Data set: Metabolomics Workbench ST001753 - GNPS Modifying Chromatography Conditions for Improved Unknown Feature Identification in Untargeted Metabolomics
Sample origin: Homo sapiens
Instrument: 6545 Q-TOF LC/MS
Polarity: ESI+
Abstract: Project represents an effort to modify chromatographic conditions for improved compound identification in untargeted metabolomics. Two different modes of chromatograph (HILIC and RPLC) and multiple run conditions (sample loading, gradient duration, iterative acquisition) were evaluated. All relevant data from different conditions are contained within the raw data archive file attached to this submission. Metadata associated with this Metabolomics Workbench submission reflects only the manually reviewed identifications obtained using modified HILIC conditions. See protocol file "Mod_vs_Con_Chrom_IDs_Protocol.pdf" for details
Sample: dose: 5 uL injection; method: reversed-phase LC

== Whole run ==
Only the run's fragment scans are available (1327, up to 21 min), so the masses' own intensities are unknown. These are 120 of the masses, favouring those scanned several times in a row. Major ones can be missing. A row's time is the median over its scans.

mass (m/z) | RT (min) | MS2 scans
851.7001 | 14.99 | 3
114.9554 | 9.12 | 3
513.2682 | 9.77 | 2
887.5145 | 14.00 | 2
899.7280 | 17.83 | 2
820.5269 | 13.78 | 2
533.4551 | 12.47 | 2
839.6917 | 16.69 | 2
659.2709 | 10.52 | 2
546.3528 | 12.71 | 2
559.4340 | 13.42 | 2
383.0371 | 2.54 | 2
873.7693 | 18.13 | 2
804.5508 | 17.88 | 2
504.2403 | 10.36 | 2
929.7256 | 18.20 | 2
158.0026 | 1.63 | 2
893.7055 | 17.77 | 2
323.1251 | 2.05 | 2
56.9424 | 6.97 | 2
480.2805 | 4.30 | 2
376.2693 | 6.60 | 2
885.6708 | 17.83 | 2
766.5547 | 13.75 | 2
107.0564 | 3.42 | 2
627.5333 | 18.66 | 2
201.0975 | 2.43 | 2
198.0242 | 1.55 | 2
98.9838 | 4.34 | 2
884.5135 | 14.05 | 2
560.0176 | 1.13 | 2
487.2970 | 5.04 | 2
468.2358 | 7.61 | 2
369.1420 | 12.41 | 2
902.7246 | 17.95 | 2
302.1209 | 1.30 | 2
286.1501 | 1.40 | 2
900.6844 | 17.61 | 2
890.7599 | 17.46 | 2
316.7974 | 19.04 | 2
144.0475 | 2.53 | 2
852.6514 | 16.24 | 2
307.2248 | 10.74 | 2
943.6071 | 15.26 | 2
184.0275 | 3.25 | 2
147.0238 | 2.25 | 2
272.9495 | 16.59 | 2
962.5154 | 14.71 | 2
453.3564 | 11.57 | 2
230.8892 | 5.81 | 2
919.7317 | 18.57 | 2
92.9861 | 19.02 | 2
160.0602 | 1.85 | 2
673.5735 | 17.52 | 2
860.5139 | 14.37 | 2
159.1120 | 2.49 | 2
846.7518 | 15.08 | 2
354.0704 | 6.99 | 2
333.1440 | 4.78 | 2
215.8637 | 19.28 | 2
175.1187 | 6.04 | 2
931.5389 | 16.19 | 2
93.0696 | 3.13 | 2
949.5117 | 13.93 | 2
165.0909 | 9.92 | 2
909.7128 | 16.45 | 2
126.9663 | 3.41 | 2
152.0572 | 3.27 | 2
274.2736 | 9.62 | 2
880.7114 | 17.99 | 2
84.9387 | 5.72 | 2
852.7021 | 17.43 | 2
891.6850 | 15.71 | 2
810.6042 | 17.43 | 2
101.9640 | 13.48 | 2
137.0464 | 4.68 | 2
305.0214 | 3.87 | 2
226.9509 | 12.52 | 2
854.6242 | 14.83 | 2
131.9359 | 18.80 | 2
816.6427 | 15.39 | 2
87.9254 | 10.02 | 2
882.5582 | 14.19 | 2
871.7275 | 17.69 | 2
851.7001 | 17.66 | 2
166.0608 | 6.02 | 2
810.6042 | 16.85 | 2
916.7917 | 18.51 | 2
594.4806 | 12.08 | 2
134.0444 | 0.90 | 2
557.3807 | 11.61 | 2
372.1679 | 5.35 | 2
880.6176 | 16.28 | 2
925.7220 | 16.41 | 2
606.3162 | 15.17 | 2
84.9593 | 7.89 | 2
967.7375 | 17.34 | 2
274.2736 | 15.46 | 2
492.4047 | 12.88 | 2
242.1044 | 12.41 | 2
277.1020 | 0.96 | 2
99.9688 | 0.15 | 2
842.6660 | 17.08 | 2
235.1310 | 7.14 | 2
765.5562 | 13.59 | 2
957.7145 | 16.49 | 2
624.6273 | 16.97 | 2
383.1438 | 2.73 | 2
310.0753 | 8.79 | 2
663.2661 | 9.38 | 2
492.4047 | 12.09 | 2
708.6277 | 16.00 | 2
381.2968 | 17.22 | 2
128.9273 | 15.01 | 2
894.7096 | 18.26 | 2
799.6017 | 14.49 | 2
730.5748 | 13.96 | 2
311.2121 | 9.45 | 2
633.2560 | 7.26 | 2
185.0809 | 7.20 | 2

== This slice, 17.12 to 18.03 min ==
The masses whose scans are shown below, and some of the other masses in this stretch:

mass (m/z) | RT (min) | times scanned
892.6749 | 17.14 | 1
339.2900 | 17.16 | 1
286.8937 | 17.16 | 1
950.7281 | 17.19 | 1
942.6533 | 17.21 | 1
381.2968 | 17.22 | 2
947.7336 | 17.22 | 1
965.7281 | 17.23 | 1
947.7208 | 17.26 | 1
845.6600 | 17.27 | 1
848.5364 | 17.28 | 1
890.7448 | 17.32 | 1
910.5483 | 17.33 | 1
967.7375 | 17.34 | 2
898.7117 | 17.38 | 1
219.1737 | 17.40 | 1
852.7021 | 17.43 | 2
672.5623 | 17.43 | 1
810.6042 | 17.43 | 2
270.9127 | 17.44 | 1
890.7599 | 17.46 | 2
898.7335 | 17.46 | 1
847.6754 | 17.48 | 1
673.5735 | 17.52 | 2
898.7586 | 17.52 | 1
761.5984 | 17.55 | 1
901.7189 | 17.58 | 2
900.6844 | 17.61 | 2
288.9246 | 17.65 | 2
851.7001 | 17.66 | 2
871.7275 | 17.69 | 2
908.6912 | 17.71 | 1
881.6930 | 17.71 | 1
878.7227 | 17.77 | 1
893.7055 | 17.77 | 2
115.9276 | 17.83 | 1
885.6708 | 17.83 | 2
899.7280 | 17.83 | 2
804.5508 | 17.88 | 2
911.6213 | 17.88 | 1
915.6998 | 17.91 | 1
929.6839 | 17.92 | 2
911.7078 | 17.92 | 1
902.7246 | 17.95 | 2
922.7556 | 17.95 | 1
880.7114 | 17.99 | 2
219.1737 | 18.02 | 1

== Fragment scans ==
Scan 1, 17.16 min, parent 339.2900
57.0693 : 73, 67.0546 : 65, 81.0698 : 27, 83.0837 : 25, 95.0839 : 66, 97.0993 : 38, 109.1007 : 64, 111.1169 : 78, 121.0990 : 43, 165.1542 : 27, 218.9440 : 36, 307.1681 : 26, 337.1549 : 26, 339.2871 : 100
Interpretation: Ion formula C21H39O3+; adduct and structure open.

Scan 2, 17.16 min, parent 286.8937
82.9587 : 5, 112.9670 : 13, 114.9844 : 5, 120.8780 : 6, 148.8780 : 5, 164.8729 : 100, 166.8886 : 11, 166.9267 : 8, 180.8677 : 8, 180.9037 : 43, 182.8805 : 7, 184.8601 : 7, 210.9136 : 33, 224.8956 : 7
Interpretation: Reads as inorganic or metal-containing ion. Estimated probability 0.80.

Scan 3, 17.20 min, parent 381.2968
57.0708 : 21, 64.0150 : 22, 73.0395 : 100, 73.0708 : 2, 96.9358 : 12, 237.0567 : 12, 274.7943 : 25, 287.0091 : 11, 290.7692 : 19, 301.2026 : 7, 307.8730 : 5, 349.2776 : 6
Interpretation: Small ions: 73.0395 C2H5N2O+, 57.0708 C4H9+. Tentative formulas, best first: C18H41N2O6+ 0.10. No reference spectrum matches.

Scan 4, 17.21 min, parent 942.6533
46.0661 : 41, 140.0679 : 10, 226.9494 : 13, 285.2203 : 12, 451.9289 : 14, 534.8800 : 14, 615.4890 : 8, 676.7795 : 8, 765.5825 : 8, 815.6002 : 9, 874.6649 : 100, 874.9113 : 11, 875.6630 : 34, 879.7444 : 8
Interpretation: Small ions: 46.0661 C2H8N+. No confident formula. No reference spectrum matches.

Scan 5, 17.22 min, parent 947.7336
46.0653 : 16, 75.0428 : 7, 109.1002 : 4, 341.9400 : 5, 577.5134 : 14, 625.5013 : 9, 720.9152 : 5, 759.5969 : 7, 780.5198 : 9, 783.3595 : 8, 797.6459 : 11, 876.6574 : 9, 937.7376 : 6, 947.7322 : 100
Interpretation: Small ions: 75.0428 C3H7O2+, 46.0653 C2H8N+. No confident formula. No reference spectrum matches.

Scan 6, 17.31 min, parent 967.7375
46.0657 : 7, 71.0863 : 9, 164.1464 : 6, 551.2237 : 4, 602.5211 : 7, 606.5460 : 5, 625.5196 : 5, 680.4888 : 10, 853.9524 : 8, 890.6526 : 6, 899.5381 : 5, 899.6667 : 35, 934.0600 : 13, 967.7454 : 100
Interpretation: Small ions: 71.0863 C5H11+, 46.0657 C2H8N+. No confident formula. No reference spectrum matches.

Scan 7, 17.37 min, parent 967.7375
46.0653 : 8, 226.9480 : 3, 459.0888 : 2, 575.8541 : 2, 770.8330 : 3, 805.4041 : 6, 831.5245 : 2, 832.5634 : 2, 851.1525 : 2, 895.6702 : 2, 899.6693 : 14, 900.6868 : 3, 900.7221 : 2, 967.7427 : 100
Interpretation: Losses from the precursor: C5H8 to 899.6693. Small ions: 46.0653 C2H8N+. No confident formula. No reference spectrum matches.

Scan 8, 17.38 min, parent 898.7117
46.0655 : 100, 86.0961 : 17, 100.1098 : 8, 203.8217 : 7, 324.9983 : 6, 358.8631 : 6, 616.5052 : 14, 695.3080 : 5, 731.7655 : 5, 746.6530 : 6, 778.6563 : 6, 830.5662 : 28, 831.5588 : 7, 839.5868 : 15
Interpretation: Small ions: 86.0961 C5H12N+, 46.0655 C2H8N+. Often a marker: 86.0961 (leucine or isoleucine immonium); isomers are possible. No confident formula. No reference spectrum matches.

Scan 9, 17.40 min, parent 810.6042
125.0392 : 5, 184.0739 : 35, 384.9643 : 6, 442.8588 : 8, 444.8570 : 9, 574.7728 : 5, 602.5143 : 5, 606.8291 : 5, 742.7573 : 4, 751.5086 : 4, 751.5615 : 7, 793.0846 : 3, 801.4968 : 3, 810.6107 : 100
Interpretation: Lipid: PC 38:4 (C46H84NO8P, [M+H]+).
Peak assignments: 751.5615 C44H80O7P+ (C2H5NO lost) | 602.5143 C38H68NO4+ | 184.0739 C5H15NO4P+

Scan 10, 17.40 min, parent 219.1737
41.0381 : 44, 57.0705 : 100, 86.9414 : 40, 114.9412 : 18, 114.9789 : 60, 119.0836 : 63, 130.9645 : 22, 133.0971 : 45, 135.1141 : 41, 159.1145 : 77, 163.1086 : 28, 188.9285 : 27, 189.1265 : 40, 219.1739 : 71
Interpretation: Best ion formula, uncertain: C15H23O+. Much of the strong signal is not assigned to this ion.

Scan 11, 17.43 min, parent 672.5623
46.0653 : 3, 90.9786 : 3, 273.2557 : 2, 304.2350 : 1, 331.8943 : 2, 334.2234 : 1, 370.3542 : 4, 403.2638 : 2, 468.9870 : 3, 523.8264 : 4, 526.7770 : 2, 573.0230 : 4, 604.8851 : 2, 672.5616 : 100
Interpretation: Best ion formula, uncertain: C43H75O5+. What was isolated is the M+1 isotope of that ion.

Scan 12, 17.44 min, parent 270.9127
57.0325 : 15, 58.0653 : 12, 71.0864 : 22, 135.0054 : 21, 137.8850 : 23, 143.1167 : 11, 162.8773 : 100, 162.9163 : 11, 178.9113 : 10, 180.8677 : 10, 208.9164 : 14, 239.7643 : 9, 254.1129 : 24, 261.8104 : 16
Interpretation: Small ions: 58.0653 C3H8N+, 57.0325 C3H5O+. No confident formula. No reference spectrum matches.

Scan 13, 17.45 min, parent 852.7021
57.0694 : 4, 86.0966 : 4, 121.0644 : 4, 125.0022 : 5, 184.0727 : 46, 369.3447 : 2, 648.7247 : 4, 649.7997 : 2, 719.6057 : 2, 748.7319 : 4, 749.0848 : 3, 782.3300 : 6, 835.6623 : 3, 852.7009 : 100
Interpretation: Small ions: 86.0966 C5H12N+, 57.0694 C4H9+. No confident formula. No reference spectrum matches.

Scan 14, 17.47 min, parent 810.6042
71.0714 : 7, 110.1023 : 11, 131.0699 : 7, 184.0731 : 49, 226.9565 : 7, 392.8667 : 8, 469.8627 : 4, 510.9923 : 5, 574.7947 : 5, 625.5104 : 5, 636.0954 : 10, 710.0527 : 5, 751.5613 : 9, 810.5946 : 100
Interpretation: Fragments are those of a phosphatidylcholine. Mass fits PC 38:4, C46H84NO8P, as [M+H]+.
Peak assignments: 810.5946 precursor | 751.5613 C44H80O7P+ (C2H5NO lost) | 625.5104 C40H67NO4+• | 184.0731 C5H15NO4P+ | 131.0699 C6H11O3+

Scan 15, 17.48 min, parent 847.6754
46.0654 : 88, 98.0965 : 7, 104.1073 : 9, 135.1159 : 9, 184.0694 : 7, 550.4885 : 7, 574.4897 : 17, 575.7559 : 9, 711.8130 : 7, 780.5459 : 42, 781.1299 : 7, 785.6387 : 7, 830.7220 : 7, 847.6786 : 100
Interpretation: Small ions: 104.1073 C5H14NO+, 98.0965 C6H12N+, 46.0654 C2H8N+. No confident formula. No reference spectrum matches.

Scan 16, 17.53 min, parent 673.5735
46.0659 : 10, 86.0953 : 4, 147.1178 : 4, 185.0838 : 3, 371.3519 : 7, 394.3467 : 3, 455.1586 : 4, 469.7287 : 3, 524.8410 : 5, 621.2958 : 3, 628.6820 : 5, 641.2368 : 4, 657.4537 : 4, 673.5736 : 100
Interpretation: Small ions: 147.1178 C11H15+, 86.0953 C5H12N+, 46.0659 C2H8N+. Often a marker: 86.0953 (leucine or isoleucine immonium); isomers are possible. No confident formula. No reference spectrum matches.

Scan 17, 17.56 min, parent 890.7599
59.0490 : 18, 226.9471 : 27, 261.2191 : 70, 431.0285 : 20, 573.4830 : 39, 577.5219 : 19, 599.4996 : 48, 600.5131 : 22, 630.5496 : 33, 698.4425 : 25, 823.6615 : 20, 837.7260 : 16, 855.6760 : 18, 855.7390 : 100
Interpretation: Best ion formula, uncertain: C58H100NO5+. Estimated probability 0.57.
Peak assignments: 855.7390 C58H97NO3+• | 837.7260 C55H97O5+ (C3H3N lost) | 630.5496 C40H72NO4+ | 600.5131 C42H66NO+ | 599.4996 C39H67O4+ | 573.4830 C37H65O4+ | 261.2191 C18H29O+ | 59.0490 C3H7O+

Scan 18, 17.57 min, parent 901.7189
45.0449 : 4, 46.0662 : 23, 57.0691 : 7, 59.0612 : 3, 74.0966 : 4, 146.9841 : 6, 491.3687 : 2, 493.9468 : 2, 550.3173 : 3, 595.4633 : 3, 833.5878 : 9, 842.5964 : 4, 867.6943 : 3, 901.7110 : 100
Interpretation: Small ions: 74.0966 C4H12N+, 59.0612 C2H7N2+, 57.0691 C4H9+, 46.0662 C2H8N+. No confident formula. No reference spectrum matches.

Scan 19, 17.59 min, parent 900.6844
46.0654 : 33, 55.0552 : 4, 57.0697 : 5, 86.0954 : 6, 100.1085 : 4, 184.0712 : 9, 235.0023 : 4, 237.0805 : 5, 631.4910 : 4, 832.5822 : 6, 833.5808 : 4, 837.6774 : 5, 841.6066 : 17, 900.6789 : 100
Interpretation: Losses from the precursor: C3H9N to 841.6066. Small ions: 86.0954 C5H12N+, 57.0697 C4H9+, 55.0552 C4H7+, 46.0654 C2H8N+. No confident formula. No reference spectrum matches.

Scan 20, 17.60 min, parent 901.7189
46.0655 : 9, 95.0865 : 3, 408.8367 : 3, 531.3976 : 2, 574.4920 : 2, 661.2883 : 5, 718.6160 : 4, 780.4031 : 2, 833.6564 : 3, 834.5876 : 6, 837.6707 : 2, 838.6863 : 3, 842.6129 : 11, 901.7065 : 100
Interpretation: Losses from the precursor: C5H8 to 833.6564. Small ions: 95.0865 C7H11+, 46.0655 C2H8N+. No confident formula. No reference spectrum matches.

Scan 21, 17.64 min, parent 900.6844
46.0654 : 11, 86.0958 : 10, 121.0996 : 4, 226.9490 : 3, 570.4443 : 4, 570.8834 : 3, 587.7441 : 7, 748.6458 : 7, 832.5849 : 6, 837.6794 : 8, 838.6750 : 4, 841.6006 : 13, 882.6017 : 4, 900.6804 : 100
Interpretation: Small ions: 86.0958 C5H12N+, 46.0654 C2H8N+. Often a marker: 86.0958 (leucine or isoleucine immonium); isomers are possible. No confident formula. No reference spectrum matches.

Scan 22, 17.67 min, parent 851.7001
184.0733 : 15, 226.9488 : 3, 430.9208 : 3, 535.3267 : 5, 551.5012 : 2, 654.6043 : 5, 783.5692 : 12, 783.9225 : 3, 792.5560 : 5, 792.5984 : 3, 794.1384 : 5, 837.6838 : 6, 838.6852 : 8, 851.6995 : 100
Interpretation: Tentatively the lipid SM 45:4;O2 (C50H95N2O6P, [M+H]+).

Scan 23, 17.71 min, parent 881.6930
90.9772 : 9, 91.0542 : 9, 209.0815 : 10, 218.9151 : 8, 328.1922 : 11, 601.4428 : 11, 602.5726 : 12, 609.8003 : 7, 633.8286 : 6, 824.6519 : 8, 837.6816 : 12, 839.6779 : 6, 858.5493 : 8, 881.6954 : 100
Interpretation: Losses from the precursor: C2H2O to 839.6779. Small ions: 91.0542 C7H7+. Often a marker: 91.0542 (benzyl or tropylium); isomers are possible. No confident formula. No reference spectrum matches.

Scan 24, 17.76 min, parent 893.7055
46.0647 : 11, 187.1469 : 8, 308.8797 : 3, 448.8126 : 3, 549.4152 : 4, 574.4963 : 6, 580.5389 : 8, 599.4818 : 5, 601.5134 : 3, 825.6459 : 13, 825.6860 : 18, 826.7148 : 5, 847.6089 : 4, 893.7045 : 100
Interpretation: Best ion formula, uncertain: C52H98N2O7P+. Another ion of the same compound would help confirm this. Estimated probability 0.60.
Peak assignments: 893.7045 precursor | 825.6860 C48H94N2O6P+ (C4H4O lost) | 825.6459 C47H90N2O7P+ (C5H8 lost) | 574.4963 C33H69NO4P+ | 187.1469 C14H19+ | 46.0647 C2H8N+

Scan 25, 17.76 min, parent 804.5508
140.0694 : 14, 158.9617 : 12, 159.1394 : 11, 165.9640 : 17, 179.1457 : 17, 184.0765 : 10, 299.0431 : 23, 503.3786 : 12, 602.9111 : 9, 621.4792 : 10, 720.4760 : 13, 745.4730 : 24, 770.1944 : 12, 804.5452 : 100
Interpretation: Best ion formula, uncertain: C44H80NNaO8P+.

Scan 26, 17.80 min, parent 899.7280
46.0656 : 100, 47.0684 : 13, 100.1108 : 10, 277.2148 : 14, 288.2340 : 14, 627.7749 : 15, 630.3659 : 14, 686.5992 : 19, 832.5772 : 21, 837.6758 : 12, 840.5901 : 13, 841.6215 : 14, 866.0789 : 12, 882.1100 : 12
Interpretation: Small ions: 100.1108 C6H14N+, 46.0656 C2H8N+. No confident formula. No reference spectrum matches.

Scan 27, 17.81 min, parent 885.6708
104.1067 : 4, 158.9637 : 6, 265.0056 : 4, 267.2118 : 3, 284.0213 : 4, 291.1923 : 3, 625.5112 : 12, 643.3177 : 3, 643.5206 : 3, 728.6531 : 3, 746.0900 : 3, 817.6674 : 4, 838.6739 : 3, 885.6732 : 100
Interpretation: Small ions: 104.1067 C5H14NO+. Often a marker: 104.1067 (choline); isomers are possible. No confident formula. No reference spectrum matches.

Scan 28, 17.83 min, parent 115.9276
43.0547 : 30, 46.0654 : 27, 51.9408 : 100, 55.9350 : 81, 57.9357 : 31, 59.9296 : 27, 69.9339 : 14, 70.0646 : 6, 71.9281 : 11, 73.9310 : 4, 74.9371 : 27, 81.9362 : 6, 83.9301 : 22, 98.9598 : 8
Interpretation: Reads as inorganic or metal-containing ion. Estimated probability 0.80.

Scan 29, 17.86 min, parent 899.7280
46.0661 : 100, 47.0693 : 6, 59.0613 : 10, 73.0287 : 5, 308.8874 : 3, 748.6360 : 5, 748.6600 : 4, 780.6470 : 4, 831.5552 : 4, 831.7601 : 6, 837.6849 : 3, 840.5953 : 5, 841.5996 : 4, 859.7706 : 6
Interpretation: Small ions: 59.0613 C2H7N2+, 46.0661 C2H8N+. No confident formula. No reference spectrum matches.

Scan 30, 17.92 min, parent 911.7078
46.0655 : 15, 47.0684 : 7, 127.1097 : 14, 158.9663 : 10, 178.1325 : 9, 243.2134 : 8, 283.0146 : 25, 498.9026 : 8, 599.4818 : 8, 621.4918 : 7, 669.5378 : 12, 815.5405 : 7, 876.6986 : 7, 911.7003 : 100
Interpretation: Small ions: 46.0655 C2H8N+. No confident formula. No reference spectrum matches.

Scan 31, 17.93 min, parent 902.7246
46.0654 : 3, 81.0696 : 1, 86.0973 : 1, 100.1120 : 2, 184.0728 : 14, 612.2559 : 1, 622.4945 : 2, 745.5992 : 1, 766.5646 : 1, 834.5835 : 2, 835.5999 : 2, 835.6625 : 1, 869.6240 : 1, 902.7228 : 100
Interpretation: Small ions: 100.1120 C6H14N+, 86.0973 C5H12N+, 81.0696 C6H9+, 46.0654 C2H8N+. No confident formula. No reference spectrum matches.

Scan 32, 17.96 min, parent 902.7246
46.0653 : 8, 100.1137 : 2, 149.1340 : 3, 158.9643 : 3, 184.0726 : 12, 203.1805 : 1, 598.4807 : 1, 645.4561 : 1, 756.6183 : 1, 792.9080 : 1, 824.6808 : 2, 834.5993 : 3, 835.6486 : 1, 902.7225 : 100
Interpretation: Losses from the precursor: C6H6 to 824.6808. Small ions: 46.0653 C2H8N+. No confident formula. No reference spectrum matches.

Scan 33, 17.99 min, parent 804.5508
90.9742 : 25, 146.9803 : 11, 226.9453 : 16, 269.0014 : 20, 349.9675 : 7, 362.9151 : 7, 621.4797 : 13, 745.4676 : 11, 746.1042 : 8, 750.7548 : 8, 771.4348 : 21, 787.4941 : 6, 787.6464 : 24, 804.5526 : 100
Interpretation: Likely the lipid PC O-36:5;O (C44H80NO8P, [M+Na]+).

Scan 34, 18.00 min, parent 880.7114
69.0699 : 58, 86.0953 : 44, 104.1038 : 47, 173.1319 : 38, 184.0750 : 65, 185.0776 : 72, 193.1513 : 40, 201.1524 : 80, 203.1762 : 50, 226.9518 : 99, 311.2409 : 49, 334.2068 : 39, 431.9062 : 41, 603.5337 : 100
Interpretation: Level 3: PC O-44:4 | C52H98NO7P | [M+H]+.
Peak assignments: 603.5337 C39H71O4+ | 201.1524 C14H19N+• | 184.0750 C12H10NO+ | 173.1319 C13H17+ | 86.0953 C5H12N+ | 69.0699 C5H9+

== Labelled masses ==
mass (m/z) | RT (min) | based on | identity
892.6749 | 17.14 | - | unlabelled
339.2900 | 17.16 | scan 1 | probably C21H39O3+
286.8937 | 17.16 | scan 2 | probably an inorganic or metal-containing ion
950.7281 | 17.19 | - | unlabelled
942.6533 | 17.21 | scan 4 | unlabelled
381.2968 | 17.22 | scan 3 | unlabelled
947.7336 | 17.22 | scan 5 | unlabelled
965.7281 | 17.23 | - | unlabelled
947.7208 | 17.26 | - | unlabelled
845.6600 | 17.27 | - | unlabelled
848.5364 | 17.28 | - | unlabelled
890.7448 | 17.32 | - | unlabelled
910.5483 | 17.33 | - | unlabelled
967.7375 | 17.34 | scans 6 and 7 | unlabelled
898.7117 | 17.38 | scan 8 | unlabelled
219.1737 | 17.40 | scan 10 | tentatively C15H23O+ (the spectrum may be mixed)
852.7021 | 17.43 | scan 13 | unlabelled
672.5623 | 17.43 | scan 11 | perhaps an isotope peak of C43H75O5+
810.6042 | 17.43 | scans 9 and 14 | PC 38:4, C46H84NO8P [M+H]+
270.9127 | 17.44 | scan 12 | unlabelled
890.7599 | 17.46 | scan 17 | tentatively C58H100NO5+
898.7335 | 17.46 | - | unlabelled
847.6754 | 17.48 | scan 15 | unlabelled
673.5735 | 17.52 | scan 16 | unlabelled
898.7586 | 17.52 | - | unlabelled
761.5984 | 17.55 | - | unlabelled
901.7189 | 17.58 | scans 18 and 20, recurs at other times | unlabelled (perhaps background, or a peak's tail)
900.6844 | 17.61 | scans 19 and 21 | unlabelled
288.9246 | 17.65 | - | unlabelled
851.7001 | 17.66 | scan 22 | tentatively SM 45:4;O2, C50H95N2O6P [M+H]+
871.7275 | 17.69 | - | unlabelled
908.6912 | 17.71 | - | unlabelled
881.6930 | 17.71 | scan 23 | unlabelled
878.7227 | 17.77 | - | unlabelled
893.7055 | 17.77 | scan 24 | tentatively C52H98N2O7P+
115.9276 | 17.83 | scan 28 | probably an inorganic or metal-containing ion
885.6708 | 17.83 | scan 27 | unlabelled
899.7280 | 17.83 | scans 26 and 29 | unlabelled
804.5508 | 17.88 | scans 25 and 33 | likely PC O-36:5;O, C44H80NO8P [M+Na]+
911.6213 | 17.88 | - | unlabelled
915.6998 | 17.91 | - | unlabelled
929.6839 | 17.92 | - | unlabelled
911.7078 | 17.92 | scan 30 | unlabelled
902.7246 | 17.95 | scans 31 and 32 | unlabelled
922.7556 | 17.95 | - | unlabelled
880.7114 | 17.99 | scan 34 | PC O-44:4, C52H98NO7P [M+H]+
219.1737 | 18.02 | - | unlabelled